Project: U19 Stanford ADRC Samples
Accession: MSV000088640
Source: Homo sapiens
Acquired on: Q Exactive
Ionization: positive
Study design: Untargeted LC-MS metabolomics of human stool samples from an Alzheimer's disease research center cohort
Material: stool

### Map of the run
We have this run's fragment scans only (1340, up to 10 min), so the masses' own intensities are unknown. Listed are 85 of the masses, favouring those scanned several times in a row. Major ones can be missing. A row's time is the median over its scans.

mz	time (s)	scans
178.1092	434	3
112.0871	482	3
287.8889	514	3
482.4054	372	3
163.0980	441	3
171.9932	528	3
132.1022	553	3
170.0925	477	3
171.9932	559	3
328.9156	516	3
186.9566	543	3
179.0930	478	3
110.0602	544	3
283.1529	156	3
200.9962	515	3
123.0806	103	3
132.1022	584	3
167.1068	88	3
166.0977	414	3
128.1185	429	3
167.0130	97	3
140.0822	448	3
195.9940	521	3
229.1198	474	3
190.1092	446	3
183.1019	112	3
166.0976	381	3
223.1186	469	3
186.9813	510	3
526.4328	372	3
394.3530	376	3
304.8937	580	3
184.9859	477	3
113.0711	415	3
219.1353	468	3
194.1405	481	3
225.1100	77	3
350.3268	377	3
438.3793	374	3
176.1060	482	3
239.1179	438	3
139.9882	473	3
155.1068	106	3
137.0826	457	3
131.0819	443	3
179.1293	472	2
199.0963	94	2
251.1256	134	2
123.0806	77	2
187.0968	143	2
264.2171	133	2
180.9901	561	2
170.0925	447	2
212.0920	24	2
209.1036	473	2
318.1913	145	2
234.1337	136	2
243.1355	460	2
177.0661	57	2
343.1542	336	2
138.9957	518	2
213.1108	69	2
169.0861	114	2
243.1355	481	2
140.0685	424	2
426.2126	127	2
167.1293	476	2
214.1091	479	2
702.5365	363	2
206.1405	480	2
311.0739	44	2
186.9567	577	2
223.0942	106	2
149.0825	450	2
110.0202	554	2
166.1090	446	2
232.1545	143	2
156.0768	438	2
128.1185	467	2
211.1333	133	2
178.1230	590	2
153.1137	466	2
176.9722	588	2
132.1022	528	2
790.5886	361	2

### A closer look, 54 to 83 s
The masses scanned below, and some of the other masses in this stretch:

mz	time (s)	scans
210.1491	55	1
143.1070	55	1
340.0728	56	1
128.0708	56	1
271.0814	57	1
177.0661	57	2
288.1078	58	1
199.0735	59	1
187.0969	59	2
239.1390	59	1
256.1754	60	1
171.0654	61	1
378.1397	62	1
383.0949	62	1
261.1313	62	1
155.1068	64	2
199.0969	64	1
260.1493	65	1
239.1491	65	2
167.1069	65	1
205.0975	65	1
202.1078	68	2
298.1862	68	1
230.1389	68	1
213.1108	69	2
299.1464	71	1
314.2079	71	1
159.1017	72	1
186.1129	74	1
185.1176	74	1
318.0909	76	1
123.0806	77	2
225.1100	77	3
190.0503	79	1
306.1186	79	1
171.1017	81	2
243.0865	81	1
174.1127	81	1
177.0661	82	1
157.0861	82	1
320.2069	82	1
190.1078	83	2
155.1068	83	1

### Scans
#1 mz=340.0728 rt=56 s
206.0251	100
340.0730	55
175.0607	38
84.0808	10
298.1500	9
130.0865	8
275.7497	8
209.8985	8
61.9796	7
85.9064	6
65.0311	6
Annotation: Tentative composition C15H15N3NaO3S+. Estimated probability 0.68.
Assigned peaks: 340.0730 C15H15N3NaO3S+ precursor; 206.0251 C8H9NNaO2S+ (C7H6N2O lost); 175.0607 C8H10NNaO2+•; 84.0808 C5H10N+

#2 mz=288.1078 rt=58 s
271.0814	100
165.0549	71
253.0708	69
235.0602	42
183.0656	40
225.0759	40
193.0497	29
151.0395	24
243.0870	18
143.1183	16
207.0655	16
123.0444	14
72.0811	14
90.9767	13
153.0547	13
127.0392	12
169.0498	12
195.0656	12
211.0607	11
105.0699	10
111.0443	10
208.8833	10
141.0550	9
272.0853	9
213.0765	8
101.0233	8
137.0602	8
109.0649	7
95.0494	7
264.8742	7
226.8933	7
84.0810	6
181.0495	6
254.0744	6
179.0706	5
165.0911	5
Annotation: Composition C12H18NO7+; not identified further. Estimated probability 0.99.
Assigned peaks: 271.0814 C12H15O7+ (NH3 lost); 253.0708 C12H13O6+ (H2O + NH3 lost); 243.0870 C11H15O6+ (CH3NO lost); 235.0602 C12H11O5+ (2 H2O + NH3 lost); 225.0759 C11H13O5+ (CH5NO2 lost); 213.0765 C10H13O5+ (C2H5NO2 lost); 211.0607 C10H11O5+ (C2H7NO2 lost); 207.0655 C11H11O4+; 195.0656 C10H11O4+ (C2H7NO3 lost); 193.0497 C10H9O4+; 183.0656 C9H11O4+ (C3H7NO3 lost); 181.0495 C9H9O4+ (C3H9NO3 lost); 179.0706 C10H11O3+ (C2H7NO4 lost); 169.0498 C8H9O4+ (C4H9NO3 lost); 165.0911 C10H13O2+ (C2H5NO5 lost); 165.0549 C9H9O3+ (C3H9NO4 lost); 153.0547 C8H9O3+ (C4H9NO4 lost); 151.0395 C8H7O3+ (C4H11NO4 lost); 141.0550 C7H9O3+ (C5H9NO4 lost); 137.0602 C8H9O2+ (C4H9NO5 lost); 127.0392 C6H7O3+ (C6H11NO4 lost); 123.0444 C7H7O2+ (C5H11NO5 lost); 111.0443 C6H7O2+ (C6H11NO5 lost); 109.0649 C7H9O+ (C5H9NO6 lost); 105.0699 C8H9+ (C4H9NO7 lost); 101.0233 C4H5O3+ (C8H13NO4 lost); 95.0494 C6H7O+ (C6H11NO6 lost)

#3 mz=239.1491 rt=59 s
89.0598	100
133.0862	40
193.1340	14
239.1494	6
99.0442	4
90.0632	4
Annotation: Composition C10H23O6+; not identified further. Estimated probability 1.00. Likely class: Organooxygen compounds. Possibly formed in the source.
Assigned peaks: 239.1494 C10H23O6+ precursor; 133.0862 C6H13O3+ (C4H10O3 lost); 99.0442 C5H7O2+; 89.0598 C4H9O2+ (C6H14O4 lost)

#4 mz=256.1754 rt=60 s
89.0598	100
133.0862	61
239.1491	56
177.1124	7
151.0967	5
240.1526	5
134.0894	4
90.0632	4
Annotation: pentaethylene glycol, OCCOCCOCCOCCOCCO; C10H22O6, [M+NH4]+. No standard was run. Estimated probability 0.91. Likely class: Organooxygen compounds.
Assigned peaks: 239.1491 C10H23O6+ (NH3 lost); 177.1124 C8H17O4+ (*CCOCCOCCOCCO); 151.0967 C6H15O4+ (*OCCOCCOCCO); 133.0862 C6H13O3+ (*CCOCCOCCO); 89.0598 C4H9O2+ (*CCOCCO)
Possible structures for C10H22O6 [M+NH4]+ (probability): pentaethylene glycol, OCCOCCOCCOCCOCCO: 0.91; other: 0.09

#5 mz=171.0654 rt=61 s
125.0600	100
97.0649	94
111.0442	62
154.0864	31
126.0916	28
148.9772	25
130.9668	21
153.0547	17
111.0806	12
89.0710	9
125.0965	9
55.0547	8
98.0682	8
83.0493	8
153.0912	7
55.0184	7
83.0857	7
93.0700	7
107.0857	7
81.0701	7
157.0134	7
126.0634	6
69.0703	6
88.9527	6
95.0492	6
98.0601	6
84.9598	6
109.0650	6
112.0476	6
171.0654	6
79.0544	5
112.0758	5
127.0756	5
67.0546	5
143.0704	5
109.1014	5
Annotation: Likely formula C8H10O4 ([M+H]+, ion C8H11O4+). Estimated probability 0.91.
Assigned peaks: 171.0654 C8H11O4+ precursor; 153.0547 C8H9O3+ (H2O lost); 143.0704 C7H11O3+ (CO lost); 127.0756 C7H11O2+ (CO2 lost); 125.0600 C7H9O2+ (CH2O2 lost); 111.0442 C6H7O2+ (C2H4O2 lost); 109.0650 C7H9O+ (CH2O3 lost); 97.0649 C6H9O+ (C2H2O3 lost); 95.0492 C6H7O+ (C2H4O3 lost); 93.0700 C7H9+ (CH2O4 lost); 83.0857 C6H11+ (C2O4 lost); 83.0493 C5H7O+ (C3H4O3 lost); 81.0701 C6H9+ (C2H2O4 lost); 79.0544 C6H7+ (C2H4O4 lost); 69.0703 C5H9+ (C3H2O4 lost); 67.0546 C5H7+ (C3H4O4 lost); 55.0547 C4H7+ (C4H4O4 lost); 55.0184 C3H3O+ (C5H8O3 lost)

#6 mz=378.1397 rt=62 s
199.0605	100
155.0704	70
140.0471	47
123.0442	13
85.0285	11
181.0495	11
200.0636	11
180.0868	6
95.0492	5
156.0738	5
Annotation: Glucosyringic acid, COc1cc(C(=O)O)cc(OC)c1OC1OC(CO)C(O)C(O)C1O or a close isomer (C15H20O10, [M+NH4]+). Estimated probability 0.94. Likely class: Tannins.
Assigned peaks: 199.0605 C9H11O5+ (C6H13NO5 lost); 181.0495 C9H9O4+ (C6H15NO6 lost); 180.0868 C6H14NO5+ (C9H10O5 lost); 155.0704 C8H11O3+; 140.0471 C7H8O3+•; 123.0442 C7H7O2+; 95.0492 C6H7O+; 85.0285 C4H5O2+
Possible structures for C15H20O10 [M+NH4]+ (probability): Glucosyringic acid, COc1cc(C(=O)O)cc(OC)c1OC1OC(CO)C(O)C(O)C1O: 0.40; Benzoic acid + 1O, 2MeO, O-Hex, COc1cc(C(=O)OC2OC(CO)C(O)C(O)C2O)cc(OC)c1O: 0.12; other: 0.48

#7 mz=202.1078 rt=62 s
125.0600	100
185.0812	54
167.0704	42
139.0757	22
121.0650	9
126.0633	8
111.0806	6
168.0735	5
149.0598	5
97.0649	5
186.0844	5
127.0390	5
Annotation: Composition C9H16NO4+; not identified further. Estimated probability 1.00.
Assigned peaks: 185.0812 C9H13O4+ (NH3 lost); 167.0704 C9H11O3+ (H2O + NH3 lost); 149.0598 C9H9O2+ (2 H2O + NH3 lost); 139.0757 C8H11O2+ (CH5NO2 lost); 127.0390 C6H7O3+ (C3H9NO lost); 125.0600 C7H9O2+ (C2H7NO2 lost); 121.0650 C8H9O+; 111.0806 C7H11O+ (C2H5NO3 lost); 97.0649 C6H9O+ (C3H7NO3 lost)

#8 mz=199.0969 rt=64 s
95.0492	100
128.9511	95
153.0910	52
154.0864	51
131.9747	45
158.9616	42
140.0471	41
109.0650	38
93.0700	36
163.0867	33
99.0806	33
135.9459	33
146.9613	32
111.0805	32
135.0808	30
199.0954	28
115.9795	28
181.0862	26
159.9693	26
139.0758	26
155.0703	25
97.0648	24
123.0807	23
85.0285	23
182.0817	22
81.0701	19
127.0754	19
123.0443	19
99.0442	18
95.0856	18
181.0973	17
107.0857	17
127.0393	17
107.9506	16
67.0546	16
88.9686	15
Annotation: Composition C10H15O4+; not identified further. Estimated probability 0.96.
Assigned peaks: 199.0954 C10H15O4+ precursor; 181.0862 C10H13O3+ (H2O lost); 155.0703 C8H11O3+ (C2H4O lost); 153.0910 C9H13O2+ (CH2O2 lost); 140.0471 C7H8O3+•; 139.0758 C8H11O2+ (C2H4O2 lost); 135.0808 C9H11O+ (CH2O2 + H2O lost); 127.0754 C7H11O2+ (C3H4O2 lost); 127.0393 C6H7O3+ (C4H8O lost); 123.0807 C8H11O+ (C2H4O3 lost); 123.0443 C7H7O2+ (C3H8O2 lost); 111.0805 C7H11O+ (C3H4O3 lost); 109.0650 C7H9O+ (C3H6O3 lost); 107.0857 C8H11+ (C2H4O4 lost); 99.0806 C6H11O+ (C4H4O3 lost); 99.0442 C5H7O2+ (C5H8O2 lost); 97.0648 C6H9O+ (C4H6O3 lost); 95.0856 C7H11+ (C3H4O4 lost); 95.0492 C6H7O+ (C4H8O3 lost); 93.0700 C7H9+ (C3H6O4 lost); 85.0285 C4H5O2+ (C6H10O2 lost); 81.0701 C6H9+ (C4H6O4 lost); 67.0546 C5H7+ (C5H8O4 lost)

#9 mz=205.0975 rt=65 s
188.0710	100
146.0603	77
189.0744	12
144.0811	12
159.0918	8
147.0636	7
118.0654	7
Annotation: Putatively Tryptophan (C11H12N2O2, [M+H]+): NC(Cc1c[nH]c2ccccc12)C(=O)O The isomer O=C(O)CNCc1c[nH]c2ccccc12 fits about as well. Compound class: Indoles and derivatives.
Assigned peaks: 188.0710 C11H10NO2+ (NH3 lost); 159.0918 C10H11N2+ (CH2O2 lost); 146.0603 C9H8NO+ (C2H5NO lost); 144.0811 C10H10N+ (CH3NO2 lost); 118.0654 C8H8N+ (C3H5NO2 lost)

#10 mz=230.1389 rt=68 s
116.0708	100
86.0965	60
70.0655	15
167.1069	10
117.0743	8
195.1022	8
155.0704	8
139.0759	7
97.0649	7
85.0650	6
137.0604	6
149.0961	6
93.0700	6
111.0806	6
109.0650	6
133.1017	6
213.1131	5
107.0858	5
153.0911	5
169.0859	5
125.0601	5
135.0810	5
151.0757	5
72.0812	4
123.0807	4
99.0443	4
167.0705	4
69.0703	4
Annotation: Composition C11H20NO4+; not identified further. Estimated probability 1.00. Likely class: Carboxylic acids and derivatives.
Assigned peaks: 213.1131 C11H17O4+ (NH3 lost); 195.1022 C11H15O3+ (H2O + NH3 lost); 169.0859 C9H13O3+ (C2H7NO lost); 167.1069 C10H15O2+ (CH5NO2 lost); 167.0705 C9H11O3+; 155.0704 C8H11O3+ (C3H9NO lost); 153.0911 C9H13O2+ (C2H7NO2 lost); 151.0757 C9H11O2+; 149.0961 C10H13O+; 139.0759 C8H11O2+ (C3H9NO2 lost); 137.0604 C8H9O2+; 135.0810 C9H11O+; 133.1017 C10H13+; 125.0601 C7H9O2+ (C4H11NO2 lost); 123.0807 C8H11O+ (C3H9NO3 lost); 116.0708 C5H10NO2+ (C6H10O2 lost); 111.0806 C7H11O+ (C4H9NO3 lost); 109.0650 C7H9O+ (C4H11NO3 lost); 107.0858 C8H11+ (C3H9NO4 lost); 99.0443 C5H7O2+ (C6H13NO2 lost); 97.0649 C6H9O+ (C5H11NO3 lost); 93.0700 C7H9+ (C4H11NO4 lost); 86.0965 C5H12N+ (C6H8O4 lost); 85.0650 C5H9O+ (C6H11NO3 lost); 72.0812 C4H10N+ (C7H10O4 lost); 70.0655 C4H8N+ (C7H12O4 lost); 69.0703 C5H9+ (C6H11NO4 lost)

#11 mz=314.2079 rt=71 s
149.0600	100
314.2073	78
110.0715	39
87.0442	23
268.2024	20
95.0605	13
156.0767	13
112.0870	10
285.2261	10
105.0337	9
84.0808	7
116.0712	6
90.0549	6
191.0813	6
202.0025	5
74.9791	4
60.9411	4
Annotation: Tentative composition C15H28N3O4+. Estimated probability 0.50.
Assigned peaks: 314.2073 C15H28N3O4+ precursor; 268.2024 C14H26N3O2+ (CH2O2 lost); 156.0767 C6H10N3O2+ (C9H18O2 lost); 149.0600 C9H9O2+; 116.0712 C5H10NO2+ (C10H18N2O2 lost); 112.0870 C5H10N3+; 110.0715 C5H8N3+; 105.0337 C7H5O+; 95.0605 C5H7N2+; 90.0549 C3H8NO2+; 87.0442 C4H7O2+; 84.0808 C5H10N+

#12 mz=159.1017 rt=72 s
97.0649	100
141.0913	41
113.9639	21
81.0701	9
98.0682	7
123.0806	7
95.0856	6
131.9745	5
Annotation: Likely formula C8H14O3 ([M+H]+, ion C8H15O3+). Estimated probability 0.95.
Assigned peaks: 141.0913 C8H13O2+ (H2O lost); 123.0806 C8H11O+ (2 H2O lost); 97.0649 C6H9O+ (C2H6O2 lost); 95.0856 C7H11+ (CH2O2 + H2O lost); 81.0701 C6H9+ (C2H6O3 lost)

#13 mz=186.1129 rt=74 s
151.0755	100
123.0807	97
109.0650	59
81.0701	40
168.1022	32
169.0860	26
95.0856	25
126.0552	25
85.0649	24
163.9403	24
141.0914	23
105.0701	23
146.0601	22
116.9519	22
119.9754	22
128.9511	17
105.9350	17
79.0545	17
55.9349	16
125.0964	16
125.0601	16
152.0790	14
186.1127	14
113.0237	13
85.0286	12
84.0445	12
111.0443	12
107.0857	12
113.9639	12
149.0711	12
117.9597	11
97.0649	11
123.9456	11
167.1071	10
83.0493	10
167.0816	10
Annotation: Composition C9H16NO3+; not identified further. Estimated probability 0.93.
Assigned peaks: 186.1127 C9H16NO3+ precursor; 169.0860 C9H13O3+ (NH3 lost); 168.1022 C9H14NO2+ (H2O lost); 151.0755 C9H11O2+ (H2O + NH3 lost); 141.0914 C8H13O2+ (CH3NO lost); 125.0964 C8H13O+ (CH3NO2 lost); 125.0601 C7H9O2+ (C2H7NO lost); 123.0807 C8H11O+ (CH5NO2 lost); 113.0237 C5H5O3+ (C4H11N lost); 111.0443 C6H7O2+ (C3H9NO lost); 109.0650 C7H9O+ (C2H7NO2 lost); 107.0857 C8H11+ (CH5NO3 lost); 105.0701 C8H9+; 97.0649 C6H9O+ (C3H7NO2 lost); 95.0856 C7H11+ (C2H5NO3 lost); 85.0649 C5H9O+ (C4H7NO2 lost); 85.0286 C4H5O2+ (C5H11NO lost); 83.0493 C5H7O+ (C4H9NO2 lost); 81.0701 C6H9+ (C3H7NO3 lost); 79.0545 C6H7+ (C3H9NO3 lost)

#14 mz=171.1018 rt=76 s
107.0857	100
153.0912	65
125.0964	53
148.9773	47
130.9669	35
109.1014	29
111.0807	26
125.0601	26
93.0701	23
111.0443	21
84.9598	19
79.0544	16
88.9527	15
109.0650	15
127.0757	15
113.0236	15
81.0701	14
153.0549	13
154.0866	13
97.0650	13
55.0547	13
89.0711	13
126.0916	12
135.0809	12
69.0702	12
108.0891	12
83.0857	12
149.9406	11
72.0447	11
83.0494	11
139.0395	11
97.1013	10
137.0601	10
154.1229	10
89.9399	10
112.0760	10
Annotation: Composition C9H15O3+; not identified further. Estimated probability 1.00.
Assigned peaks: 153.0912 C9H13O2+ (H2O lost); 137.0601 C8H9O2+; 135.0809 C9H11O+ (2 H2O lost); 127.0757 C7H11O2+ (C2H4O lost); 125.0964 C8H13O+ (CH2O2 lost); 125.0601 C7H9O2+ (C2H6O lost); 113.0236 C5H5O3+ (C4H10 lost); 111.0807 C7H11O+ (C2H4O2 lost); 111.0443 C6H7O2+ (C3H8O lost); 109.1014 C8H13+ (CH2O3 lost); 109.0650 C7H9O+ (C2H6O2 lost); 107.0857 C8H11+ (CH2O2 + H2O lost); 97.1013 C7H13+ (C2H2O3 lost); 97.0650 C6H9O+ (C3H6O2 lost); 93.0701 C7H9+ (C2H6O3 lost); 83.0857 C6H11+ (C3H4O3 lost); 83.0494 C5H7O+ (C4H8O2 lost); 81.0701 C6H9+ (C3H6O3 lost); 79.0544 C6H7+ (C3H8O3 lost); 69.0702 C5H9+ (C4H6O3 lost); 55.0547 C4H7+ (C5H8O3 lost)

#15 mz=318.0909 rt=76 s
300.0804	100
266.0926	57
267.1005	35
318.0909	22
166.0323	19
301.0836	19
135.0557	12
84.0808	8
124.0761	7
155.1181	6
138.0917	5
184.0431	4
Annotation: C15H16N3O3S+ fits the precursor's mass; [M+H]+ of C15H15N3O3S. Structure not assigned.
Assigned peaks: 318.0909 C15H16N3O3S+ precursor; 300.0804 C15H14N3O2S+ (H2O lost); 267.1005 C15H13N3O2+•; 266.0926 C15H12N3O2+; 184.0431 C8H10NO2S+ (C7H6N2O lost); 166.0323 C8H8NOS+ (C7H8N2O2 lost); 138.0917 C8H12NO+ (C7H4N2O2S lost); 135.0557 C7H7N2O+ (C8H9NO2S lost); 124.0761 C7H10NO+ (C8H6N2O2S lost); 84.0808 C5H10N+

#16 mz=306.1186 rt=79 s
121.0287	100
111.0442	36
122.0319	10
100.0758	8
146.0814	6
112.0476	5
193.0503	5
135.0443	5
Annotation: Likely formula C12H16O8 ([M+NH4]+, ion C12H20NO8+). Estimated probability 0.84.
Assigned peaks: 193.0503 C10H9O4+; 135.0443 C8H7O2+; 121.0287 C7H5O2+; 111.0442 C6H7O2+ (C6H13NO6 lost)

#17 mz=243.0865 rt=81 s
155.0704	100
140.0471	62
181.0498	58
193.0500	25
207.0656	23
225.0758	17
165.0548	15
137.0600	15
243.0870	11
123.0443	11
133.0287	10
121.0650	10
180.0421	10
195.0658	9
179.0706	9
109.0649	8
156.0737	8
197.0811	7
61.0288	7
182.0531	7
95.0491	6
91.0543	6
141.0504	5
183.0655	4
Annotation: Likely formula C11H14O6 ([M+H]+, ion C11H15O6+). Estimated probability 0.98. Likely class: Organooxygen compounds.
Assigned peaks: 243.0870 C11H15O6+ precursor; 225.0758 C11H13O5+ (H2O lost); 207.0656 C11H11O4+ (2 H2O lost); 197.0811 C10H13O4+ (CH2O2 lost); 195.0658 C10H11O4+ (CH4O2 lost); 193.0500 C10H9O4+; 183.0655 C9H11O4+ (C2H4O2 lost); 181.0498 C9H9O4+ (C2H6O2 lost); 179.0706 C10H11O3+ (CH2O2 + H2O lost); 165.0548 C9H9O3+ (C2H6O3 lost); 155.0704 C8H11O3+ (C3H4O3 lost); 140.0471 C7H8O3+•; 137.0600 C8H9O2+ (C3H6O4 lost); 133.0287 C8H5O2+; 123.0443 C7H7O2+ (C4H8O4 lost); 121.0650 C8H9O+ (C3H6O5 lost); 109.0649 C7H9O+ (C4H6O5 lost); 95.0491 C6H7O+ (C5H8O5 lost); 91.0543 C7H7+ (C4H8O6 lost); 61.0288 C2H5O2+ (C9H10O4 lost)
Possible structures for C11H14O6 [M+H]+ (probability): 2,3-dihydroxy-1-(4-hydroxy-3,5-dimethoxyphenyl)propan-1-one, COc1cc(C(=O)C(O)CO)cc(OC)c1O: 0.48; methyl 2-hydroxy-2-(4-hydroxy-3,5-dimethoxyphenyl)acetate, COC(=O)C(O)c1cc(OC)c(O)c(OC)c1: 0.04; other: 0.48

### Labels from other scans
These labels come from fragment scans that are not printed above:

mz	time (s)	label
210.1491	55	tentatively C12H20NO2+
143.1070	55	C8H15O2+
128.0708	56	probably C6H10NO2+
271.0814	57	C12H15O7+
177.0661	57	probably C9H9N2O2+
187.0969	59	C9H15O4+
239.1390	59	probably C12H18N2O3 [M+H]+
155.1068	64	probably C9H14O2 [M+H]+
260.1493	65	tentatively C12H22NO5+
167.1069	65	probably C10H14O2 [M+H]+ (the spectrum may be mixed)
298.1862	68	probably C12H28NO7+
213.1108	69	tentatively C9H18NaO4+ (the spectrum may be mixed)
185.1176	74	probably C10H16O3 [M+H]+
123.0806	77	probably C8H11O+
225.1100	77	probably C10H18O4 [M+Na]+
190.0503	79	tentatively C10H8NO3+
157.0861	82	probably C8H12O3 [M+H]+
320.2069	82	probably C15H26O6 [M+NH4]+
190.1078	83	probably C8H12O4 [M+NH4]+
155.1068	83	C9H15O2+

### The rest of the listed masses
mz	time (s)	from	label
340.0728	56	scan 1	tentatively C15H15N3NaO3S+
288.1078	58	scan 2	C12H18NO7+
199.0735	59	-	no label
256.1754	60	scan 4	pentaethylene glycol, C10H22O6 [M+NH4]+, usually a lab contaminant
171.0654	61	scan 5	probably C8H10O4 [M+H]+
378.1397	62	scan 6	Glucosyringic acid or an isomer, C15H20O10 [M+NH4]+
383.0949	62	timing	probably [M+Na]+ of the molecule that gives 378.1397 (Glucosyringic acid or an isomer)
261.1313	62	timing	probably [M+Na]+ of the molecule that gives 256.1754 (pentaethylene glycol), usually a lab contaminant
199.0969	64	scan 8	C10H15O4+
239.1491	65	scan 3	C10H23O6+
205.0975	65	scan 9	putatively Tryptophan or an isomer, C11H12N2O2 [M+H]+
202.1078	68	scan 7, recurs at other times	C9H16NO4+ (perhaps background, or a peak's tail)
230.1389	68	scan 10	C11H20NO4+
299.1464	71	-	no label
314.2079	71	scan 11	tentatively C15H28N3O4+
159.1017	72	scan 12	probably C8H14O3 [M+H]+
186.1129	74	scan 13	C9H16NO3+
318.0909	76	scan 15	probably C15H15N3O3S [M+H]+
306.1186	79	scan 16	probably C12H16O8 [M+NH4]+
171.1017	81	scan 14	C9H15O3+
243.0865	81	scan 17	probably C11H14O6 [M+H]+
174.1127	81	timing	probably [M+NH4]+ of the molecule that gives 157.0861 (C8H12O3)
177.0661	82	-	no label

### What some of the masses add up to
- At 60 s, 2 masses probably come from one molecule, pentaethylene glycol (C10H22O6), usually a lab contaminant: 256.1754 [M+NH4]+ and 261.1313 [M+Na]+.
- At 62 s, 2 masses probably come from one molecule, Glucosyringic acid or an isomer (C15H20O10): 378.1397 [M+NH4]+ and 383.0949 [M+Na]+.
- At 82 s, 2 masses probably come from one molecule, C8H12O3: 157.0861 [M+H]+ and 174.1127 [M+NH4]+.